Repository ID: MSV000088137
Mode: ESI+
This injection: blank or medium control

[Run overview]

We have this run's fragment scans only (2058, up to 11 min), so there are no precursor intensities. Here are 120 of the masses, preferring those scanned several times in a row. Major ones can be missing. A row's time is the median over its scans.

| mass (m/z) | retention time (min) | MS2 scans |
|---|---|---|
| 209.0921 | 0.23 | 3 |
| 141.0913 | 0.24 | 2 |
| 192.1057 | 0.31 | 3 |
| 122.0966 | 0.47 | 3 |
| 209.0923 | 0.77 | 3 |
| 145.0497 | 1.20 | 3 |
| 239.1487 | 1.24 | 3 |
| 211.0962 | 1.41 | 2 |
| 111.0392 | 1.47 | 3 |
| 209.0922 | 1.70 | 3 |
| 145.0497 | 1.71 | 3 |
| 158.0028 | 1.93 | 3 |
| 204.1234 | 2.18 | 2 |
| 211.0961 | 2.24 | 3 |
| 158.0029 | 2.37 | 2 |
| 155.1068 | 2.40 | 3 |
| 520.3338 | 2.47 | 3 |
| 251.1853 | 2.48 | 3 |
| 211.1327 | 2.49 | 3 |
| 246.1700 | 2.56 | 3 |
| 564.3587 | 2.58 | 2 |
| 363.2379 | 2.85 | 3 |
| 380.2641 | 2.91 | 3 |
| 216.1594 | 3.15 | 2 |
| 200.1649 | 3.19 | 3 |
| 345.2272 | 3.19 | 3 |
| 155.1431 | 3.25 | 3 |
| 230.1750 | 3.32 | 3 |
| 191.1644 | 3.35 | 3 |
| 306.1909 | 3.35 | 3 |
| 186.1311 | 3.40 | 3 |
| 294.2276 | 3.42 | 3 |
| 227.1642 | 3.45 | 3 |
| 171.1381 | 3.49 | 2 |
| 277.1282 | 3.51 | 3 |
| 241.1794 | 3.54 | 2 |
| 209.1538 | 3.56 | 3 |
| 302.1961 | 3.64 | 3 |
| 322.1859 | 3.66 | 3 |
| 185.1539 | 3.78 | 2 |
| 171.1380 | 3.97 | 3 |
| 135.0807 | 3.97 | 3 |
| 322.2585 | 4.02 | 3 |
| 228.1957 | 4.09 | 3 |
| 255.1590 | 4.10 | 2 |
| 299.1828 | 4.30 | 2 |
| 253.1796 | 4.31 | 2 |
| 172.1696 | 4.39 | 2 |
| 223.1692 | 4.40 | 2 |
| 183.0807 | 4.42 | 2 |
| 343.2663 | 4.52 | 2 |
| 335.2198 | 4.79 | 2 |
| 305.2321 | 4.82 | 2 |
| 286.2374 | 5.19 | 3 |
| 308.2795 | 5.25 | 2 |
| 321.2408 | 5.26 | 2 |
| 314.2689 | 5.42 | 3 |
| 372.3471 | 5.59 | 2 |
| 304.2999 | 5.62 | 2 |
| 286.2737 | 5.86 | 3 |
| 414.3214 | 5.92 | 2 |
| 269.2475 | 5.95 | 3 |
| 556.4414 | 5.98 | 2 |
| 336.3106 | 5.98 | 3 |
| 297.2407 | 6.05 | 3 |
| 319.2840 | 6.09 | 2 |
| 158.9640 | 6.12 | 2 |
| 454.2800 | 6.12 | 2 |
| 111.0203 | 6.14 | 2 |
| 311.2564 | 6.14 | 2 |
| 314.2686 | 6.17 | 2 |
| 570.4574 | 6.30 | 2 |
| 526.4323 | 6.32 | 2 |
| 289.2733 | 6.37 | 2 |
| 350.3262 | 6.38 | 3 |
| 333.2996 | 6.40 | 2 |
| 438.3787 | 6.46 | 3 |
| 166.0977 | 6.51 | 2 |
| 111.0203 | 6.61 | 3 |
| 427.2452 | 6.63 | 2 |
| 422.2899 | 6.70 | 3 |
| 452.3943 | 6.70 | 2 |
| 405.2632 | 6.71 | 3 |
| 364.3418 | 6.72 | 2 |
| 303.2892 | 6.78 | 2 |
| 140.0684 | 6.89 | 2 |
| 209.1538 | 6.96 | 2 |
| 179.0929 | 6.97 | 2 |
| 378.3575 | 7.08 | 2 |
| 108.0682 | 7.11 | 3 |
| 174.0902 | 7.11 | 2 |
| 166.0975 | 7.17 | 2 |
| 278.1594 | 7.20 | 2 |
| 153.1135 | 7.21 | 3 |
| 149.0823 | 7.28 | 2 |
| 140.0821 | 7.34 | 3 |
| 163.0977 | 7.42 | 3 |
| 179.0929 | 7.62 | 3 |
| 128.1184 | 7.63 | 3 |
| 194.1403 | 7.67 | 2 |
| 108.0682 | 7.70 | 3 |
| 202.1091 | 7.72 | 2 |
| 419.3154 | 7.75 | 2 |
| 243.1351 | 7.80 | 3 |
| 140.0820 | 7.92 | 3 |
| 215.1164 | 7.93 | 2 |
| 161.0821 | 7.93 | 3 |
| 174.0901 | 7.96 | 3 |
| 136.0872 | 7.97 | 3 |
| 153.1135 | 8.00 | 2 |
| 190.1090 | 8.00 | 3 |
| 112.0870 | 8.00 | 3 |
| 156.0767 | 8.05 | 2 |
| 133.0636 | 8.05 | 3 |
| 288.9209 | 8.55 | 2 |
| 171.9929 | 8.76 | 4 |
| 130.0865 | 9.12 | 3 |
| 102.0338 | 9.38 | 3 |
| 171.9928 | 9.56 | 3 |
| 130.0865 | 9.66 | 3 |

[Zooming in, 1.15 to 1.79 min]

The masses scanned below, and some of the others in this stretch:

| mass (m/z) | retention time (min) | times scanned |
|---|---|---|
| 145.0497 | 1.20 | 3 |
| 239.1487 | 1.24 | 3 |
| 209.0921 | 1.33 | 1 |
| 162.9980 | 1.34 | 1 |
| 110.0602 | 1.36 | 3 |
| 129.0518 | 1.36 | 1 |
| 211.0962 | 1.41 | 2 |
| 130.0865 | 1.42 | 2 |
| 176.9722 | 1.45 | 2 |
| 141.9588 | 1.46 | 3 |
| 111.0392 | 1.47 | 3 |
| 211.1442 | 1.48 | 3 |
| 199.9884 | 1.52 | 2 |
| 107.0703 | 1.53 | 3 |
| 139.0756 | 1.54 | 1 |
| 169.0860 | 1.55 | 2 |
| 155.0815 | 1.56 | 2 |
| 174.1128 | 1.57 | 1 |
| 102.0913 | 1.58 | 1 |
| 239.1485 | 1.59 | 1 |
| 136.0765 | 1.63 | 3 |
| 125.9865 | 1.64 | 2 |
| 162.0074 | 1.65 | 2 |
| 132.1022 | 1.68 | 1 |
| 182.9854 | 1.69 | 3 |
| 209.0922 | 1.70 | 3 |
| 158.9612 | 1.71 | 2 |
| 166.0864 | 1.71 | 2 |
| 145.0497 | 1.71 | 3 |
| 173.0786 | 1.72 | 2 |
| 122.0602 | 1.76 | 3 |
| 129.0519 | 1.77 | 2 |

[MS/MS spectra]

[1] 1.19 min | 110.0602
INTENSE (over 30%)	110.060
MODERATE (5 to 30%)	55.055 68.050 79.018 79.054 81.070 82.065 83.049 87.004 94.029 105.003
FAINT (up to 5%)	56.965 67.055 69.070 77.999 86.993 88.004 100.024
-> C6H8NO+; most likely C6H7NO as [M+H]+. No structure assigned.

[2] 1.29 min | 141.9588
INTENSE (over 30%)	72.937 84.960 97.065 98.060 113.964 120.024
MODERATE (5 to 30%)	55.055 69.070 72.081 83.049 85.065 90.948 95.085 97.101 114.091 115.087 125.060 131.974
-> Probably not a sample metabolite as such: iron adduct ion, FeC3H4NO2+. This scan alone may not settle the call.

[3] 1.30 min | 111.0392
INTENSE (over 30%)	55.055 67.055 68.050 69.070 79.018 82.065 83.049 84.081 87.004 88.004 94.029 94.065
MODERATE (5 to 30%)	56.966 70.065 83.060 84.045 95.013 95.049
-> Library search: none. No confident formula.

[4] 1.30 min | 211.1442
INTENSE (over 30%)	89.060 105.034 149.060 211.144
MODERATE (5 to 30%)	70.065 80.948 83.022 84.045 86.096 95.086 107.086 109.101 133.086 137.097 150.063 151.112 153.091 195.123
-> C11H19N2O2+; most likely C11H18N2O2 as [M+H]+. No structure assigned.

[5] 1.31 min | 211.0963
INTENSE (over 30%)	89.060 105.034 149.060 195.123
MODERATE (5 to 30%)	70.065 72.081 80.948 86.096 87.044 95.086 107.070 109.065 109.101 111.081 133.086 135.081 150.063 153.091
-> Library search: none. No confident formula. Small ions: 153.091 C9H13O2+, 135.081 C9H11O+, 133.086 C6H13O3+, 111.081 C7H11O+, 109.101 C8H13+, 109.065 C7H9O+, 95.086 C7H11+, 89.060 C4H9O2+, 87.044 C4H7O2+, 72.081 C4H10N+, 70.065 C4H8N+.

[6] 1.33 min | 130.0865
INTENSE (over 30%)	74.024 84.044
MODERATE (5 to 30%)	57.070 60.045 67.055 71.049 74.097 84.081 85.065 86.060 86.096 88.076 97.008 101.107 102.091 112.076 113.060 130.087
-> Composition C6H12NO2+; not identified further.
Peak formulas, by exact mass: m/z 57.070 C4H9+ (loss of C2H3NO2); m/z 60.045 C2H6NO+ (loss of C4H6O); m/z 67.055 C5H7+ (loss of CH5NO2); m/z 71.049 C4H7O+ (loss of C2H5NO); m/z 74.024 C2H4NO2+ (loss of C4H8); m/z 74.097 C4H12N+ (loss of C2O2); m/z 84.044 C4H6NO+ (loss of C2H6O); m/z 84.081 C5H10N+ (loss of CH2O2); m/z 85.065 C5H9O+ (loss of CH3NO); m/z 86.060 C4H8NO+ (loss of C2H4O); m/z 86.096 C5H12N+ (loss of CO2); m/z 88.076 C4H10NO+ (loss of C2H2O); m/z 102.091 C5H12NO+ (loss of CO); m/z 112.076 C6H10NO+ (loss of H2O); m/z 113.060 C6H9O2+ (loss of NH3); m/z 130.087 C6H12NO2+ precursor

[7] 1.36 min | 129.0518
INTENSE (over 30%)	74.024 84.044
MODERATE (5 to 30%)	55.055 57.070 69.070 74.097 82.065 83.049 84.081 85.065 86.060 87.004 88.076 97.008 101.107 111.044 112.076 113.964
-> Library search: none. No confident formula. Mass differences fit C3H6 to 87.004. Small ions: 84.044 C4H6NO+, 74.024 C2H4NO2+, 57.070 C4H9+.

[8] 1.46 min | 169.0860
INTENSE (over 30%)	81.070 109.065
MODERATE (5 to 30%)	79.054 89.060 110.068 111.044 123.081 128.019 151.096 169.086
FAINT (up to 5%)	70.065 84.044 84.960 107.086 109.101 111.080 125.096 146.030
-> Composition C9H13O3+; not identified further.
Peak formulas, by exact mass: m/z 79.054 C6H7+ (loss of C3H6O3); m/z 81.070 C6H9+ (loss of C3H4O3); m/z 89.060 C4H9O2+ (loss of C5H4O); m/z 109.065 C7H9O+ (loss of C2H4O2); m/z 111.044 C6H7O2+ (loss of C3H6O); m/z 111.080 C7H11O+ (loss of C2H2O2); m/z 125.096 C8H13O+ (loss of CO2); m/z 169.086 C9H13O3+ precursor

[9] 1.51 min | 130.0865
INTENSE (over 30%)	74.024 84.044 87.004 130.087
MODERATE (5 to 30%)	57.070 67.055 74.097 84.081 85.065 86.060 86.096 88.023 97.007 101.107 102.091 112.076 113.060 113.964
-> Composition C6H12NO2+; not identified further.
Peak formulas, by exact mass: m/z 57.070 C4H9+ (loss of C2H3NO2); m/z 67.055 C5H7+ (loss of CH5NO2); m/z 74.024 C2H4NO2+ (loss of C4H8); m/z 74.097 C4H12N+ (loss of C2O2); m/z 84.044 C4H6NO+ (loss of C2H6O); m/z 84.081 C5H10N+ (loss of CH2O2); m/z 85.065 C5H9O+ (loss of CH3NO); m/z 86.060 C4H8NO+ (loss of C2H4O); m/z 86.096 C5H12N+ (loss of CO2); m/z 102.091 C5H12NO+ (loss of CO); m/z 112.076 C6H10NO+ (loss of H2O); m/z 113.060 C6H9O2+ (loss of NH3); m/z 130.087 C6H12NO2+ precursor

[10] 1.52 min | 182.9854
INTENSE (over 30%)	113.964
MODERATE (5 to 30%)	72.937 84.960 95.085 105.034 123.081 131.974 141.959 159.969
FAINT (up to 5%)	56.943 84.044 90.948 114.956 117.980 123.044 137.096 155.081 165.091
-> Reads as inorganic or metal-containing ion.

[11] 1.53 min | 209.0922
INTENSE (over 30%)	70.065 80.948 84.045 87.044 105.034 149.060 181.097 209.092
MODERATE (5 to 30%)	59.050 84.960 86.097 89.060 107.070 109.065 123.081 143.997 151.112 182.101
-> Tentative composition C10H13N2O3+.
Peak formulas, by exact mass: m/z 59.050 C3H7O+; m/z 70.065 C4H8N+; m/z 84.045 C4H6NO+; m/z 87.044 C4H7O2+; m/z 89.060 C4H9O2+; m/z 105.034 C7H5O+; m/z 109.065 C7H9O+; m/z 149.060 C9H9O2+ (loss of CH4N2O); m/z 181.097 C9H13N2O2+ (loss of CO); m/z 209.092 C10H13N2O3+ precursor

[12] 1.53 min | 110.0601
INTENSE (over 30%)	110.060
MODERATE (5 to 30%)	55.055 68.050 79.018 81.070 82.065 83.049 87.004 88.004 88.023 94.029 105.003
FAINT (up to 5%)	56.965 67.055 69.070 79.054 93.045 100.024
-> C6H8NO+; most likely C6H7NO as [M+H]+. No structure assigned.

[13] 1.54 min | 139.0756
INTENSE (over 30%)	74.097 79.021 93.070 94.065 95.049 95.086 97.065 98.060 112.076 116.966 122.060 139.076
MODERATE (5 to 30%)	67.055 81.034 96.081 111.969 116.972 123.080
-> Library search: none. No confident formula. Mass differences fit C2H2O to 97.065, CO2 to 95.086, CH2O2 to 93.070. Small ions: 98.060 C5H8NO+, 97.065 C6H9O+, 95.086 C7H11+, 95.049 C6H7O+, 94.065 C6H8N+, 93.070 C7H9+, 81.034 C5H5O+, 74.097 C4H12N+, 67.055 C5H7+.

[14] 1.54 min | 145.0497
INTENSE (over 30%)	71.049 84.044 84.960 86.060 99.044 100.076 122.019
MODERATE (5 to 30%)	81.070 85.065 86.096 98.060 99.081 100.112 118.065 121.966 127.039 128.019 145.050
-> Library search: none. No confident formula. Mass differences fit H2O to 127.039, CH2O2 to 99.044, C2H2O3 to 71.049. Small ions: 127.039 C6H7O3+, 99.044 C5H7O2+, 85.065 C5H9O+, 84.044 C4H6NO+, 71.049 C4H7O+.

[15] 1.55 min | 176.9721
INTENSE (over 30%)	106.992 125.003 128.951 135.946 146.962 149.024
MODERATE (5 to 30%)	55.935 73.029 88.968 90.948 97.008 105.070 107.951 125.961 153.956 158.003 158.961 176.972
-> Reads as inorganic or metal-containing ion.

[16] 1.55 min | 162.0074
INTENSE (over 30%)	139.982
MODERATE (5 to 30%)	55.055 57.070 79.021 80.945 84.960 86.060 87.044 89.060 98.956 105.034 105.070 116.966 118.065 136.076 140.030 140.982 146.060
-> Reads as inorganic or metal-containing ion. This scan alone may not settle the call.

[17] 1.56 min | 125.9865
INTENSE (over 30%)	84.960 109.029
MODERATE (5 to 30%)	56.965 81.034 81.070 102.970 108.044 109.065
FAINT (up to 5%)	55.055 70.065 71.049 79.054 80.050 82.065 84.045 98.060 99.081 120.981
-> Reads as inorganic or metal-containing ion.

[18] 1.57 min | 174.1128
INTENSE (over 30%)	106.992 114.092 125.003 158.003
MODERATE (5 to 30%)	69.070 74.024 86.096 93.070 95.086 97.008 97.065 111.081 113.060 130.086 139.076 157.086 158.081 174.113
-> Tentative composition C8H16NO3+. Much of the strong signal is not assigned to this ion.

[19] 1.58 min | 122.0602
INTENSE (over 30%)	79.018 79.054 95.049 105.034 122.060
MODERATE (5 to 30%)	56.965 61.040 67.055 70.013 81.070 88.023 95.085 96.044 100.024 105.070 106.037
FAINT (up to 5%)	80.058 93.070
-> Tentatively Benzamide, NC(=O)c1ccccc1 or a related isomer (C7H7NO, [M+H]+). Likely class: Benzene and substituted derivatives.
Chance of each structure for C7H7NO [M+H]+: 0.43 Benzamide, NC(=O)c1ccccc1; 0.57 other
Peak formulas, by exact mass: m/z 67.055 C5H7+ (loss of C2HNO); m/z 79.018 C5H3O+ (loss of C2H5N); m/z 79.054 C6H7+ (loss of HNCO); m/z 95.049 C6H7O+ (loss of HCN); m/z 96.044 C5H6NO+ (loss of C2H2); m/z 105.034 C7H5O+ (loss of NH3); m/z 122.060 C7H8NO+ precursor

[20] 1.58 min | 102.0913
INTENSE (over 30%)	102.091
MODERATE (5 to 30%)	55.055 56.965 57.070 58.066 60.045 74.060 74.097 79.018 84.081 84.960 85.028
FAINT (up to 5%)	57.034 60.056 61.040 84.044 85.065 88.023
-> Composition C5H12NO+; not identified further.
Peak formulas, by exact mass: m/z 55.055 C4H7+ (loss of CH5NO); m/z 57.034 C3H5O+ (loss of C2H7N); m/z 57.070 C4H9+ (loss of CH3NO); m/z 58.066 C3H8N+ (loss of C2H4O); m/z 60.045 C2H6NO+ (loss of C3H6); m/z 74.060 C3H8NO+ (loss of C2H4); m/z 74.097 C4H12N+ (loss of CO); m/z 84.081 C5H10N+ (loss of H2O); m/z 85.065 C5H9O+ (loss of NH3); m/z 102.091 C5H12NO+ precursor

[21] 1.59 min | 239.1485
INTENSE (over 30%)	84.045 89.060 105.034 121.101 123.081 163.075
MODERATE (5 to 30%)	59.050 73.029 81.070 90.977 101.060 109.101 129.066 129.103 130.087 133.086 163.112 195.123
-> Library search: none. No confident formula. Small ions: 133.086 C6H13O3+, 130.087 C6H12NO2+, 129.103 C6H13N2O+, 129.066 C5H9N2O2+, 121.101 C9H13+, 109.101 C8H13+, 89.060 C4H9O2+, 84.045 C4H6NO+, 81.070 C6H9+, 59.050 C3H7O+.

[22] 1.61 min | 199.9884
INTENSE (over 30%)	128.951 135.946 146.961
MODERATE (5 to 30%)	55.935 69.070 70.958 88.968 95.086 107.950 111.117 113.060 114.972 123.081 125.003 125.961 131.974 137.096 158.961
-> Reads as inorganic or metal-containing ion.

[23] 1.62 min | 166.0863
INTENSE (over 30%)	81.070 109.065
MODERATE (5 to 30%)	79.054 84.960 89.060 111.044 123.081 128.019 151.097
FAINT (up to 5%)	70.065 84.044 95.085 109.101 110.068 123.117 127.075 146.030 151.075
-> Tentative composition C9H12NO2+.
Peak formulas, by exact mass: m/z 79.054 C6H7+ (loss of C3H5NO2); m/z 81.070 C6H9+ (loss of C3H3NO2); m/z 109.065 C7H9O+ (loss of C2H3NO); m/z 111.044 C6H7O2+ (loss of C3H5N)

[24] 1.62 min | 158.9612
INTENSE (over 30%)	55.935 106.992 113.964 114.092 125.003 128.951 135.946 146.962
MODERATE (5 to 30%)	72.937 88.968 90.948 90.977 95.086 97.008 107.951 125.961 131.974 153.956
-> Reads as inorganic or metal-containing ion.

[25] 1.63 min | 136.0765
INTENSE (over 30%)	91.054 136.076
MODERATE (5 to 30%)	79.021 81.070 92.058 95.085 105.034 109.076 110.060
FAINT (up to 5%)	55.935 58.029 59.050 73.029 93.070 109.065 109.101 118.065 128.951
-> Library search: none. No confident formula. Mass differences fit CH3NO to 91.054. Small ions: 110.060 C6H8NO+, 91.054 C7H7+, 81.070 C6H9+.

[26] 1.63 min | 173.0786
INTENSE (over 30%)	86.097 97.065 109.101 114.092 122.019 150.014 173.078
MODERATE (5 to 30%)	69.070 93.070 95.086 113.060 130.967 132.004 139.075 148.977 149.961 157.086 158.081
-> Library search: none. No confident formula.

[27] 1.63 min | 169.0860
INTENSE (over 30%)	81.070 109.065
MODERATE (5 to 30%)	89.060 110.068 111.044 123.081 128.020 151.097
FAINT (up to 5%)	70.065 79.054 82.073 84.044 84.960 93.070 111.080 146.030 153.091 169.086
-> Composition C9H13O3+; not identified further.
Peak formulas, by exact mass: m/z 79.054 C6H7+ (loss of C3H6O3); m/z 81.070 C6H9+ (loss of C3H4O3); m/z 89.060 C4H9O2+ (loss of C5H4O); m/z 109.065 C7H9O+ (loss of C2H4O2); m/z 111.044 C6H7O2+ (loss of C3H6O); m/z 111.080 C7H11O+ (loss of C2H2O2); m/z 169.086 C9H13O3+ precursor

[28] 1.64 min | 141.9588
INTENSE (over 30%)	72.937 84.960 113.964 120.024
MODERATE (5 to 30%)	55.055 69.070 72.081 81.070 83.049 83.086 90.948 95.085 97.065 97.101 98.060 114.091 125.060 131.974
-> Probably not a sample metabolite as such: iron adduct ion, FeC3H4NO2+.

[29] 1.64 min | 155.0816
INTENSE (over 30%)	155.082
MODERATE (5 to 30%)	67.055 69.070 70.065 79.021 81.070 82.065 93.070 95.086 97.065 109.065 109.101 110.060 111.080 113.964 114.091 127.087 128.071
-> Composition C7H11N2O2+; not identified further.
Peak formulas, by exact mass: m/z 67.055 C5H7+ (loss of C2H4N2O2); m/z 69.070 C5H9+ (loss of C2H2N2O2); m/z 70.065 C4H8N+ (loss of C3H3NO2); m/z 81.070 C6H9+ (loss of CH2N2O2); m/z 82.065 C5H8N+ (loss of C2H3NO2); m/z 97.065 C6H9O+ (loss of CH2N2O); m/z 110.060 C6H8NO+ (loss of CH3NO); m/z 127.087 C6H11N2O+ (loss of CO); m/z 128.071 C6H10NO2+ (loss of HCN); m/z 155.082 C7H11N2O2+ precursor

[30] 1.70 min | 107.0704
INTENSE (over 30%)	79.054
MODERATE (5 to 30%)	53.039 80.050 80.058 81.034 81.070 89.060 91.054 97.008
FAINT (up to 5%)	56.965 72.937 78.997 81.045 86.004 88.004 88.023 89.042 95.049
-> C4H11O3+; most likely C4H10O3 as [M+H]+. No structure assigned. Much of the strong signal is not assigned to this ion.

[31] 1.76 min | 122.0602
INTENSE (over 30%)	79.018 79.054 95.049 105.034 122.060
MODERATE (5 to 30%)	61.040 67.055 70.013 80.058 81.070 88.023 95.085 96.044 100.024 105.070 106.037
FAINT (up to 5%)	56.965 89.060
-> C7H8NO+; most likely C7H7NO as [M+H]+. No structure assigned. Likely class: Benzene and substituted derivatives.
Chance of each structure for C7H7NO [M+H]+: 0.37 Benzamide, NC(=O)c1ccccc1; 0.63 other
Peak formulas, by exact mass: m/z 67.055 C5H7+ (loss of C2HNO); m/z 79.018 C5H3O+ (loss of C2H5N); m/z 79.054 C6H7+ (loss of HNCO); m/z 95.049 C6H7O+ (loss of HCN); m/z 96.044 C5H6NO+ (loss of C2H2); m/z 105.034 C7H5O+ (loss of NH3); m/z 122.060 C7H8NO+ precursor

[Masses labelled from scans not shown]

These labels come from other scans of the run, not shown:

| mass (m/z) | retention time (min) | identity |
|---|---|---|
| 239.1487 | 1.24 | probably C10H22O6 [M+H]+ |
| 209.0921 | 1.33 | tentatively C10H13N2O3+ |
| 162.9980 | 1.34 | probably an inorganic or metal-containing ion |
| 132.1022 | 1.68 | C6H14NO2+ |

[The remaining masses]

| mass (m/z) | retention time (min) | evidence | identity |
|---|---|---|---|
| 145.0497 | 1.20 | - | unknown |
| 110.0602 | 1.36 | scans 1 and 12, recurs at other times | probably C6H7NO [M+H]+ (perhaps background, or a peak's tail) |
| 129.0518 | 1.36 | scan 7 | unknown |
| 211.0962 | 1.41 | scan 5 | unknown |
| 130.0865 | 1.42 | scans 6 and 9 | C6H12NO2+ |
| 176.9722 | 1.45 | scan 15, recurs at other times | probably an inorganic or metal-containing ion (perhaps background, or a peak's tail) |
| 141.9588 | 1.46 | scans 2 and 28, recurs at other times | probably an iron adduct ion (perhaps background, or a peak's tail) |
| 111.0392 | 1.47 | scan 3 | unknown |
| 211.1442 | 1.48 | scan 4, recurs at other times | probably C11H18N2O2 [M+H]+ (perhaps background, or a peak's tail) |
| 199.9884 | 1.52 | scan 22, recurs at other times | probably an inorganic or metal-containing ion (perhaps background, or a peak's tail) |
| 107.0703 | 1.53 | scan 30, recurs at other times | probably C4H10O3 [M+H]+ (the spectrum may be mixed) (perhaps background, or a peak's tail) |
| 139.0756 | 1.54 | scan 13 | unknown |
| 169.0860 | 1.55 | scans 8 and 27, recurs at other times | C9H13O3+ (perhaps background, or a peak's tail) |
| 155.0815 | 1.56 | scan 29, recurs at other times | C7H11N2O2+ (perhaps background, or a peak's tail) |
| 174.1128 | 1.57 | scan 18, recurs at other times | tentatively C8H16NO3+ (the spectrum may be mixed) (perhaps background, or a peak's tail) |
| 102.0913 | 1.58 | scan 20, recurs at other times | C5H12NO+ (perhaps background, or a peak's tail) |
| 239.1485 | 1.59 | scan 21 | unknown |
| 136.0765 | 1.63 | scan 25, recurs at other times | unknown (perhaps background, or a peak's tail) |
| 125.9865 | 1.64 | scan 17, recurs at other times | probably an inorganic or metal-containing ion (perhaps background, or a peak's tail) |
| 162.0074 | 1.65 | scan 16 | probably an inorganic or metal-containing ion |
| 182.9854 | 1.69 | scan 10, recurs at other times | probably an inorganic or metal-containing ion (perhaps background, or a peak's tail) |
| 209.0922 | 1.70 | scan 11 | tentatively C10H13N2O3+ |
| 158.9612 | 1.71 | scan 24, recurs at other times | probably an inorganic or metal-containing ion (perhaps background, or a peak's tail) |
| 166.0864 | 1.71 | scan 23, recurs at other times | tentatively C9H12NO2+ (perhaps background, or a peak's tail) |
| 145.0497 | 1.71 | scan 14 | unknown |
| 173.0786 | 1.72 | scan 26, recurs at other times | unknown (perhaps background, or a peak's tail) |
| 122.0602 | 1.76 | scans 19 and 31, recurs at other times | tentatively Benzamide or an isomer, C7H7NO [M+H]+ (perhaps background, or a peak's tail) |
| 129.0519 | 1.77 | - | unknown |